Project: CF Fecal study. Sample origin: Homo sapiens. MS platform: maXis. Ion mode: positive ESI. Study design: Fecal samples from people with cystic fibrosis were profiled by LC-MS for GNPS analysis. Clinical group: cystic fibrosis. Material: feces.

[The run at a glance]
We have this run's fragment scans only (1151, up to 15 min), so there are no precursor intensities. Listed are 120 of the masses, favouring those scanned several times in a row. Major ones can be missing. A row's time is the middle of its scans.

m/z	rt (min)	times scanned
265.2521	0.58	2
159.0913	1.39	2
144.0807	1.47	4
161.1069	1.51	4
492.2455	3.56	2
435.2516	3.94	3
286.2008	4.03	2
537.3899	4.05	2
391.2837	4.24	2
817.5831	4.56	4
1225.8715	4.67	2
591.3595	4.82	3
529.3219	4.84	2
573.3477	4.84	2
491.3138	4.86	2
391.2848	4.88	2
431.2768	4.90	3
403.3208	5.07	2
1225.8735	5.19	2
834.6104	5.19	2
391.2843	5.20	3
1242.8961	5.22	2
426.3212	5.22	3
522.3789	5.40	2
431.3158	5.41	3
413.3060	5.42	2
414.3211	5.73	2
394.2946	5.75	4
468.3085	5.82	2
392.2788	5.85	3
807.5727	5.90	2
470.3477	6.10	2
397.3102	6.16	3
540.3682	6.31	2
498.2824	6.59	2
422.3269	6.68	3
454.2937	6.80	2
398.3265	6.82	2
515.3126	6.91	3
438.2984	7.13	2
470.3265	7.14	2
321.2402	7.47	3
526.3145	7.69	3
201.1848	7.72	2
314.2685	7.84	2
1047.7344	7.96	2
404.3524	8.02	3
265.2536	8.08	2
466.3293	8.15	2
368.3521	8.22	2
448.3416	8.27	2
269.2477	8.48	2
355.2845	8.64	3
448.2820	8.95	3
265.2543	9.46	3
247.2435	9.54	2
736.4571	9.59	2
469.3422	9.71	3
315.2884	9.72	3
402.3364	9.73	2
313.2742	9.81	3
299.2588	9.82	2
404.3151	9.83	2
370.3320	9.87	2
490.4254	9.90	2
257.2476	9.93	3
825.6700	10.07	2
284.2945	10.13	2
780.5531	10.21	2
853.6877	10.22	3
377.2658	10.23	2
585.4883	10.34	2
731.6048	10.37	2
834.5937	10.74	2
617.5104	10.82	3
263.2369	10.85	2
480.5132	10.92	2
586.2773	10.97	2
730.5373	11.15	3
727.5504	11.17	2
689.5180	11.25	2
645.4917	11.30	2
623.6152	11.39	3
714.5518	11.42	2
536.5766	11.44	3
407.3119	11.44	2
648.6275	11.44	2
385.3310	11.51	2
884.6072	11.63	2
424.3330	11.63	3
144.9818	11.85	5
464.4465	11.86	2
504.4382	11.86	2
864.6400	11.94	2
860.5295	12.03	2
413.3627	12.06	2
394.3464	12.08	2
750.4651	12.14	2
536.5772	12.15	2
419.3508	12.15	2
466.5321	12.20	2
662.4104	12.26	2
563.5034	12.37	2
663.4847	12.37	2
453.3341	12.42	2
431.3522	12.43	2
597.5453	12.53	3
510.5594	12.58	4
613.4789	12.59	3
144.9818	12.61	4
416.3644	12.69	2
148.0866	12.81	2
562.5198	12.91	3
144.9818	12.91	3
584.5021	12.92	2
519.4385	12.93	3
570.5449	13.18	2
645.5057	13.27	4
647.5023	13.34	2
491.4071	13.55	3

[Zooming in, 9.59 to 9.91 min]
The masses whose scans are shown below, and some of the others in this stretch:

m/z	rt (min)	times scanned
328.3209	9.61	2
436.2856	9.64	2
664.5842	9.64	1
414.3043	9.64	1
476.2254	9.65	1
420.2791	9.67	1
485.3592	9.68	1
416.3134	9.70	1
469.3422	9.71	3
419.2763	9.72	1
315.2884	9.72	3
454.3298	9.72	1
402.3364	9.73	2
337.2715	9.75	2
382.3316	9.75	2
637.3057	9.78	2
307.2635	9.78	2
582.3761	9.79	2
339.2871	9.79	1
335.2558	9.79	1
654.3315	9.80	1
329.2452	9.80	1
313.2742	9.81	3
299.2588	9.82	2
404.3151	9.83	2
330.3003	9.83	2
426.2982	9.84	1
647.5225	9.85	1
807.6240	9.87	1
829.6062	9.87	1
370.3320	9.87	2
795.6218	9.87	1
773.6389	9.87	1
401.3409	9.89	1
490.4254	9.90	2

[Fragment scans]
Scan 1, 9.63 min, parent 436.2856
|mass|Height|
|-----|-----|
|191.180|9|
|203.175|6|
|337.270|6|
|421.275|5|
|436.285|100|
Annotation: Ion formula probably C23H43NNaO3S+. This scan alone may not settle the call.

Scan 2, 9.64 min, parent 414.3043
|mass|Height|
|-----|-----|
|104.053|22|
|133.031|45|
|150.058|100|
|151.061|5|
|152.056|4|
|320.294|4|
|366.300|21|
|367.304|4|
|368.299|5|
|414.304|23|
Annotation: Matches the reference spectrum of FA 18:1 amide of methionine: C23H43NO3S, ion [M+H]+. The chain is known only by its carbons and double bonds.
Peak formulas, by exact mass: 104.053 C4H10NS+; 133.031 C5H9O2S+; 150.058 C5H12NO2S+; 320.294 C21H38NO+ (loss of C2H6O2S); 366.300 C22H40NO3+ (loss of CH4S); 414.304 C23H44NO3S+ precursor

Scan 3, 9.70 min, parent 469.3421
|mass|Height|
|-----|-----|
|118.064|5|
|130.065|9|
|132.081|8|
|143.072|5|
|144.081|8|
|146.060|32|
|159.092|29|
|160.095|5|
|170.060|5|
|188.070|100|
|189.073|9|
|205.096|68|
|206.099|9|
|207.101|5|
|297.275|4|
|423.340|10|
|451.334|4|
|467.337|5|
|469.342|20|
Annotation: C29H45N2O3+; most likely C29H44N2O3 as [M+H]+. No structure assigned. Class: Carboxylic acids and derivatives.
Peak formulas, by exact mass: 130.065 C9H8N+; 132.081 C9H10N+; 144.081 C10H10N+; 146.060 C9H8NO+; 159.092 C10H11N2+; 170.060 C11H8NO+; 188.070 C11H10NO2+; 205.096 C11H13N2O2+

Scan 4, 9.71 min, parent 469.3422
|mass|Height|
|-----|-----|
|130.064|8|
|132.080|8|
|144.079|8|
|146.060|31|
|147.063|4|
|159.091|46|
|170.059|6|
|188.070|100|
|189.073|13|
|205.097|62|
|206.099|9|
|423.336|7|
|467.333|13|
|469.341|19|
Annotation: C29H45N2O3+; most likely C29H44N2O3 as [M+H]+. No structure assigned. Class: Carboxylic acids and derivatives.
Peak formulas, by exact mass: 130.064 C9H8N+; 132.080 C9H10N+; 146.060 C9H8NO+; 159.091 C10H11N2+; 170.059 C11H8NO+; 188.070 C11H10NO2+; 205.097 C11H13N2O2+; 423.336 C28H43N2O+ (loss of CH2O2); 469.341 C29H45N2O3+ precursor

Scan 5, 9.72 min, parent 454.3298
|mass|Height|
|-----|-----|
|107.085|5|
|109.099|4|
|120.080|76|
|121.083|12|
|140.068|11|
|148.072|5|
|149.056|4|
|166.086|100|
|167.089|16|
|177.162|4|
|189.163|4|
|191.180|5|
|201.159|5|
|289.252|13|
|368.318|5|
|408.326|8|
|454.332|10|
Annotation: C29H44NO3+; most likely C29H43NO3 as [M+H]+. No structure assigned. Class: Carboxylic acids and derivatives.
Peak formulas, by exact mass: 107.085 C8H11+; 120.080 C8H10N+; 166.086 C9H12NO2+; 189.163 C14H21+; 191.180 C14H23+; 289.252 C20H33O+; 408.326 C28H42NO+ (loss of CH2O2); 454.332 C29H44NO3+ precursor

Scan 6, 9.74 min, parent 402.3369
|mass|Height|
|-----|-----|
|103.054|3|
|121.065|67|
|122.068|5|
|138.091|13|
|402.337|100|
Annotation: The ion is C26H44NO2+. Class: Phenols.
Peak formulas, by exact mass: 103.054 C8H7+; 121.065 C8H9O+; 138.091 C8H12NO+; 402.337 C26H44NO2+ precursor

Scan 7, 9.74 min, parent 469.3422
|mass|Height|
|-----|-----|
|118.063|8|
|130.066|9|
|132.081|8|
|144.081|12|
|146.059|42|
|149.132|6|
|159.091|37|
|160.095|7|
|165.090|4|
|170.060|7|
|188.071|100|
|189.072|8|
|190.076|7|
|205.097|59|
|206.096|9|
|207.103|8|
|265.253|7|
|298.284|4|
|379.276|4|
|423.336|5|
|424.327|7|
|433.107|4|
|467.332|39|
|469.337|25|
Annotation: C29H45N2O3+; most likely C29H44N2O3 as [M+H]+. No structure assigned.
Peak formulas, by exact mass: 130.066 C9H8N+; 132.081 C9H10N+; 144.081 C10H10N+; 149.132 C11H17+; 159.091 C10H11N2+; 165.090 C10H13O2+; 170.060 C11H8NO+; 188.071 C11H10NO2+; 205.097 C11H13N2O2+; 206.096 C15H12N+; 265.253 C18H33O+; 423.336 C28H43N2O+ (loss of CH2O2)

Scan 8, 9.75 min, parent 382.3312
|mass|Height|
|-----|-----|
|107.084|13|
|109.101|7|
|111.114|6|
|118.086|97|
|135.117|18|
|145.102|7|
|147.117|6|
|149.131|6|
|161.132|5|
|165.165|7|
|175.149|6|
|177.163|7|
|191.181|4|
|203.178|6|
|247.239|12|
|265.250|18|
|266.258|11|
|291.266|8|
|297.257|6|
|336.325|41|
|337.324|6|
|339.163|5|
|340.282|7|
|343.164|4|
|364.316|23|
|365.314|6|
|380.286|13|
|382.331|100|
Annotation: Probably FA 18:1 amide of valine, C23H43NO3, as [M+H]+.
Peak formulas, by exact mass: 109.101 C8H13+; 118.086 C5H12NO2+; 135.117 C10H15+; 145.102 C11H13+; 147.117 C11H15+; 149.131 C11H17+; 161.132 C12H17+; 175.149 C13H19+; 177.163 C13H21+; 297.257 C22H33+; 336.325 C22H42NO+ (loss of CH2O2); 382.331 C23H44NO3+ precursor

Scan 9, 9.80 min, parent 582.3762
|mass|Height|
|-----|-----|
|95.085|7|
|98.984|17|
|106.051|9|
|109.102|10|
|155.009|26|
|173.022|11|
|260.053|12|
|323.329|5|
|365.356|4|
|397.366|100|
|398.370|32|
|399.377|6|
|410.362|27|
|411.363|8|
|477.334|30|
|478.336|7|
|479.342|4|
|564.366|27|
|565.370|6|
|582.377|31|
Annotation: Probably LPS 22:0, C28H56NO9P, as [M+H]+.
Peak formulas, by exact mass: 95.085 C7H11+; 98.984 H4O4P+; 109.102 C8H13+; 260.053 C6H15NO8P+; 323.329 C22H43O+; 397.366 C25H49O3+; 410.362 C25H48NO3+; 477.334 C25H50O6P+; 564.366 C28H55NO8P+ (loss of H2O); 582.377 C28H57NO9P+ precursor

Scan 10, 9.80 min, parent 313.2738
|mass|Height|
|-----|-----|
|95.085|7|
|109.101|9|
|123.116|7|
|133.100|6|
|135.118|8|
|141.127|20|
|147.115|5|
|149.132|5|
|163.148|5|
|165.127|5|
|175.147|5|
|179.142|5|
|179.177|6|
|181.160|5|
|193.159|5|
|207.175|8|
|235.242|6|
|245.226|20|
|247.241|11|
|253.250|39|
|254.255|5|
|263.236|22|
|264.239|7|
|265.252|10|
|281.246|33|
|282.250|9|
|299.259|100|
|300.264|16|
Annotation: C19H37O3+; most likely C19H36O3 as [M+H]+. No structure assigned. Class: Fatty Acyls.
Structure candidates for C19H36O3 [M+H]+, most likely first: 44% Methyl 10-oxooctadecanoate, CCCCCCCCC(=O)CCCCCCCCC(=O)OC; 56% other
Peak formulas, by exact mass: 95.085 C7H11+; 109.101 C8H13+; 123.116 C9H15+; 133.100 C10H13+; 141.127 C9H17O+; 149.132 C11H17+; 163.148 C12H19+; 165.127 C11H17O+; 235.242 C17H31+ (loss of C2H6O3); 245.226 C18H29+; 247.241 C18H31+; 263.236 C18H31O+; 265.252 C18H33O+ (loss of CH4O2); 281.246 C18H33O2+ (loss of CH4O); 299.259 C18H35O3+ (loss of CH2)

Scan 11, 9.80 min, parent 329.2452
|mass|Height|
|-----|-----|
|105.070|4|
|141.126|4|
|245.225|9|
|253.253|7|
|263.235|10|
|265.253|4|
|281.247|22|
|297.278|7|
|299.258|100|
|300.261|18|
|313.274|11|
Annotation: The ion is C20H34NaO2+. Another ion of the same compound would help confirm this. Some main peaks are unassigned, so the spectrum may be mixed.

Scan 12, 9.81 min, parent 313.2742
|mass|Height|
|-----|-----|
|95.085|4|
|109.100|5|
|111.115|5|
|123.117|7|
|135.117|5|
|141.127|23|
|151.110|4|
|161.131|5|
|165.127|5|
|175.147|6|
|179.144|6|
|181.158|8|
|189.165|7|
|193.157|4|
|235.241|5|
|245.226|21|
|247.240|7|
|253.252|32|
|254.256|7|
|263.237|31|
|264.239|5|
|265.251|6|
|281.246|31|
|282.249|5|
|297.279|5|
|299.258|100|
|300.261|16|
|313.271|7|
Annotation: C19H37O3+; most likely C19H36O3 as [M+H]+. No structure assigned. Class: Fatty Acyls.
Structure candidates for C19H36O3 [M+H]+, most likely first: 44% Methyl 10-oxooctadecanoate, CCCCCCCCC(=O)CCCCCCCCC(=O)OC; 56% other
Peak formulas, by exact mass: 95.085 C7H11+; 109.100 C8H13+; 123.117 C9H15+; 135.117 C10H15+; 141.127 C9H17O+; 165.127 C11H17O+; 181.158 C12H21O+; 235.241 C17H31+ (loss of C2H6O3); 245.226 C18H29+; 247.240 C18H31+; 253.252 C17H33O+ (loss of C2H4O2); 263.237 C18H31O+; 281.246 C18H33O2+ (loss of CH4O); 299.258 C18H35O3+ (loss of CH2); 313.271 C19H37O3+ precursor

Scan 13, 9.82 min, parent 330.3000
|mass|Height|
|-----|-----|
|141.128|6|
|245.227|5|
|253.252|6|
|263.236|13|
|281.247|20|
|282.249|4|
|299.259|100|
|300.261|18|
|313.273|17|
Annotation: Appears at about the same time as scan 10, and together they fit one molecule, C19H36O3, as [M+H]+ there and [M+NH4]+ here. The ion is then C19H40NO3+.
Structure candidates for C19H36O3 [M+NH4]+, most likely first: 26% Methyl 10-oxooctadecanoate, CCCCCCCCC(=O)CCCCCCCCC(=O)OC; 5% Methyl 12-oxooctadecanoate, CCCCCCC(=O)CCCCCCCCCCC(=O)OC; 3% Methyl 9-oxooctadecanoate, CCCCCCCCCC(=O)CCCCCCCC(=O)OC; 66% other
Peak formulas, by exact mass: 141.128 C9H17O+; 245.227 C18H29+; 253.252 C17H33O+ (loss of C2H7NO2); 263.236 C18H31O+; 281.247 C18H33O2+; 299.259 C18H35O3+ (loss of CH5N); 313.273 C19H37O3+ (loss of NH3)

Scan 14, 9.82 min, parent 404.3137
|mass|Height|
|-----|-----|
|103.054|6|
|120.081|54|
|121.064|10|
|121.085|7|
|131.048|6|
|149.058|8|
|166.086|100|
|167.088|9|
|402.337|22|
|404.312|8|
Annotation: Comes out with scan 8, and the two masses fit one molecule, C23H43NO3, as [M+H]+ there and [M+Na]+ here. From this scan alone: The ion is C25H42NO3+. Class: Carboxylic acids and derivatives.
Peak formulas, by exact mass: 103.054 C8H7+; 120.081 C8H10N+; 121.064 C8H9O+; 131.048 C9H7O+; 166.086 C9H12NO2+; 404.312 C25H42NO3+ precursor

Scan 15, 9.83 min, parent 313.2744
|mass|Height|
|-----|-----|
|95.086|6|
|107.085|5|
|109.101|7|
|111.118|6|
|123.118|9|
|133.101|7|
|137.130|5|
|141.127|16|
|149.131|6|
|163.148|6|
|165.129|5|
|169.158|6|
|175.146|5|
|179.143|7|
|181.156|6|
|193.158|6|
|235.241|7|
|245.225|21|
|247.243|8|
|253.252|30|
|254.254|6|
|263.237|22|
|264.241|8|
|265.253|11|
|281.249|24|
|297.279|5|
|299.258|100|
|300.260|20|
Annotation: C19H37O3+; most likely C19H36O3 as [M+H]+. No structure assigned. Class: Fatty Acyls.
Structure candidates for C19H36O3 [M+H]+, most likely first: 44% Methyl 10-oxooctadecanoate, CCCCCCCCC(=O)CCCCCCCCC(=O)OC; 56% other
Peak formulas, by exact mass: 95.086 C7H11+; 107.085 C8H11+; 109.101 C8H13+; 133.101 C10H13+; 141.127 C9H17O+; 149.131 C11H17+; 163.148 C12H19+; 169.158 C11H21O+; 235.241 C17H31+ (loss of C2H6O3); 245.225 C18H29+; 253.252 C17H33O+ (loss of C2H4O2); 263.237 C18H31O+; 265.253 C18H33O+ (loss of CH4O2); 281.249 C18H33O2+ (loss of CH4O); 299.258 C18H35O3+ (loss of CH2)

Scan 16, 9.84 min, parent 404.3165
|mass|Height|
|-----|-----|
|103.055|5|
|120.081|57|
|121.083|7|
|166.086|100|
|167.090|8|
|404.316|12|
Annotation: Elutes with scan 8, and together they fit one molecule, C23H43NO3, as [M+H]+ there and [M+Na]+ here. Without that clue: The ion is C25H42NO3+. Class: Carboxylic acids and derivatives.
Peak formulas, by exact mass: 103.055 C8H7+; 120.081 C8H10N+; 166.086 C9H12NO2+; 404.316 C25H42NO3+ precursor

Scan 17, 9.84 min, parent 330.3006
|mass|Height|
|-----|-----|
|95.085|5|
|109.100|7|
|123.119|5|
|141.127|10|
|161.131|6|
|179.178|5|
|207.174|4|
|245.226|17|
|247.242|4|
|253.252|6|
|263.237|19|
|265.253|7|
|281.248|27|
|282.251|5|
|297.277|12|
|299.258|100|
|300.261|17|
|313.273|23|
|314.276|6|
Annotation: Comes out with scan 10, and together they fit one molecule, C19H36O3, as [M+H]+ there and [M+NH4]+ here. So this ion is probably C19H40NO3+.
Structure candidates for C19H36O3 [M+NH4]+, most likely first: 26% Methyl 10-oxooctadecanoate, CCCCCCCCC(=O)CCCCCCCCC(=O)OC; 5% Methyl 12-oxooctadecanoate, CCCCCCC(=O)CCCCCCCCCCC(=O)OC; 3% Methyl 9-oxooctadecanoate, CCCCCCCCCC(=O)CCCCCCCC(=O)OC; 66% other
Peak formulas, by exact mass: 95.085 C7H11+; 109.100 C8H13+; 141.127 C9H17O+; 179.178 C13H23+; 245.226 C18H29+; 247.242 C18H31+; 253.252 C17H33O+ (loss of C2H7NO2); 263.237 C18H31O+; 265.253 C18H33O+; 281.248 C18H33O2+; 299.258 C18H35O3+ (loss of CH5N); 313.273 C19H37O3+ (loss of NH3)

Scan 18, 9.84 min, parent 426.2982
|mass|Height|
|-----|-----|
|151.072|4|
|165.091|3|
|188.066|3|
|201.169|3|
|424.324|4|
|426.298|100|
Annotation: The ion is C25H41NNaO3+. Another ion of the same compound would help confirm this.

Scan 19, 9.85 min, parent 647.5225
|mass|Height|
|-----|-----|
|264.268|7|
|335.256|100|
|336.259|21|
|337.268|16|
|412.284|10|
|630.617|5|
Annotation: Appears at about the same time as scan 10, and the two masses fit one molecule, C19H36O3, as [M+H]+ there and [2M+Na]+ here. That would make the ion C38H72NaO6+.

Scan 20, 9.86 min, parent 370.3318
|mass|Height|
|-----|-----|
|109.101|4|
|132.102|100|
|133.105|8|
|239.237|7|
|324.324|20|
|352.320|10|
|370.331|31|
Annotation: C22H43NO3, [M+H]+: Leu-C16:0 or an isomer (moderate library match). C(CCCCCCCCCCCCCC)C(=O)NC(CC(C)C)C(=O)O The spectrum does not place double bonds or branches.
Peak formulas, by exact mass: 132.102 C6H14NO2+; 324.324 C21H42NO+ (loss of CH2O2); 352.320 C22H42NO2+ (loss of H2O); 370.331 C22H44NO3+ precursor

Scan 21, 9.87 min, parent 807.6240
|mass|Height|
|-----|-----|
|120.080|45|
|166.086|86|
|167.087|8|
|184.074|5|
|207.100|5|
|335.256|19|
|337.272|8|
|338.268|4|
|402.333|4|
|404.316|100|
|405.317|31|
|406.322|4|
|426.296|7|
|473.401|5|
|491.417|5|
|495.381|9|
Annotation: Likely Phe-C16:0, CCCCCCCCCCCCCCCC(=O)NC(Cc1ccccc1)C(=O)O or a close isomer (C25H41NO3, [2M+H]+). Class: Carboxylic acids and derivatives. Another ion of the same compound would help confirm this.
Peak formulas, by exact mass: 120.080 C8H10N+; 166.086 C9H12NO2+; 335.256 C21H35O3+; 337.272 C21H37O3+; 338.268 C20H36NO3+; 404.316 C25H42NO3+

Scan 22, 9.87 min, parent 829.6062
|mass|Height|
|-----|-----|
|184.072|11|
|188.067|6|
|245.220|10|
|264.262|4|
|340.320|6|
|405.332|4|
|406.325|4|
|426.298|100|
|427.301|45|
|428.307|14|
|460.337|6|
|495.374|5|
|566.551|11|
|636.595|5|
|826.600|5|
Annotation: Appears at about the same time as scan 21, and the two masses fit one molecule, C25H41NO3, as [2M+H]+ there and [2M+Na]+ here. Likely Phe-C16:0, CCCCCCCCCCCCCCCC(=O)NC(Cc1ccccc1)C(=O)O or a close isomer (C25H41NO3, [2M+Na]+). Class: Carboxylic acids and derivatives. Another ion of the same compound would help confirm this.
Peak formulas, by exact mass: 188.067 C9H11NNaO2+; 340.320 C21H42NO2+; 460.337 C26H47NNaO4+; 495.374 C26H52N2NaO5+; 566.551 C36H72NO3+

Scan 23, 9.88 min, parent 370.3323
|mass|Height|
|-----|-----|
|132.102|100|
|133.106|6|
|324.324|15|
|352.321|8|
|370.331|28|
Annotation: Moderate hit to Leu-C16:0, CCCCCCCCCCCCCCCC(=O)NC(CC(C)C)C(=O)O; C22H43NO3 as [M+H]+. The formula is firmer than the structure. Chain isomers are possible.
Peak formulas, by exact mass: 132.102 C6H14NO2+; 324.324 C21H42NO+ (loss of CH2O2); 352.321 C22H42NO2+ (loss of H2O); 370.331 C22H44NO3+ precursor

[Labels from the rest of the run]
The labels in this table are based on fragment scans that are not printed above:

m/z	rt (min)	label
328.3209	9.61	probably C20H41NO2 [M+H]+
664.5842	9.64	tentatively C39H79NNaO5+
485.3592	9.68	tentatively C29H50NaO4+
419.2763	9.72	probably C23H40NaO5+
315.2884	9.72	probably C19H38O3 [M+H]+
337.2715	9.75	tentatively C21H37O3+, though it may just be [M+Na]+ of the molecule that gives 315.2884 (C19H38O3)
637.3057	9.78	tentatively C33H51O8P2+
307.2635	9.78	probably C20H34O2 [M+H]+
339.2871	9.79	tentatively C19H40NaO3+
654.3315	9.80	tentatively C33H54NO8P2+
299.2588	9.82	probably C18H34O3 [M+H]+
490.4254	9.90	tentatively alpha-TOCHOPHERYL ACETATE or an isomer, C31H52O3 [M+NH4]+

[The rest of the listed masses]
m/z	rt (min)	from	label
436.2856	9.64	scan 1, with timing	probably [M+Na]+ of the molecule that gives 414.3043 (putatively FA 18:1 amide of methionine)
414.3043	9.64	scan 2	putatively FA 18:1 amide of methionine, C23H43NO3S [M+H]+
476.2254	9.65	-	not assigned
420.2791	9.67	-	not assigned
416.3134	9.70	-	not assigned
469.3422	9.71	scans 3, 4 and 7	probably C29H44N2O3 [M+H]+
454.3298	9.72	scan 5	probably C29H43NO3 [M+H]+
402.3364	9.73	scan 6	C26H44NO2+
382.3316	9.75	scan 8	likely FA 18:1 amide of valine, C23H43NO3 [M+H]+
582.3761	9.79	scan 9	likely LPS 22:0, C28H56NO9P [M+H]+
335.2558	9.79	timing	probably [M+Na]+ of the molecule that gives 313.2742 (C19H36O3)
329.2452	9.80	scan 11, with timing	probably [M+Na]+ of the molecule that gives 307.2635 (C20H34O2)
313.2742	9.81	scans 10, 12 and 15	probably C19H36O3 [M+H]+
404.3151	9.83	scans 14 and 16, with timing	C25H42NO3+, though it may just be [M+Na]+ of the molecule that gives 382.3316 (likely FA 18:1 amide of valine)
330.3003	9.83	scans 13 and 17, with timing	probably [M+NH4]+ of the molecule that gives 313.2742 (C19H36O3)
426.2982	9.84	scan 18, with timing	probably [M+Na]+ of the molecule that gives 807.6240 (likely Phe-C16:0 or an isomer)
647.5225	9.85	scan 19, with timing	probably [2M+Na]+ of the molecule that gives 313.2742 (C19H36O3)
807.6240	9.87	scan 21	likely Phe-C16:0 or an isomer, C25H41NO3 [2M+H]+
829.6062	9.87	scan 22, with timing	probably [2M+Na]+ of the molecule that gives 807.6240 (likely Phe-C16:0 or an isomer)
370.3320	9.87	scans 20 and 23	tentatively Leu-C16:0 or an isomer, C22H43NO3 [M+H]+
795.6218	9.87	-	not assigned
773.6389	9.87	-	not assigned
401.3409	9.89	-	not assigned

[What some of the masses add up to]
- At 9.64 min, 2 masses probably come from one molecule, putatively FA 18:1 amide of methionine (C23H43NO3S): 414.3043 [M+H]+ and 436.2856 [M+Na]+.
- At 9.78 min, 2 masses probably come from one molecule, C20H34O2: 307.2635 [M+H]+ and 329.2452 [M+Na]+.
- At 9.81 min, 4 masses probably come from one molecule, C19H36O3: 313.2742 [M+H]+, 335.2558 [M+Na]+, 330.3003 [M+NH4]+ and 647.5225 [2M+Na]+.
- At 9.87 min, 3 masses probably come from one molecule, likely Phe-C16:0 or an isomer (C25H41NO3): 807.6240 [2M+H]+, 426.2982 [M+Na]+ and 829.6062 [2M+Na]+.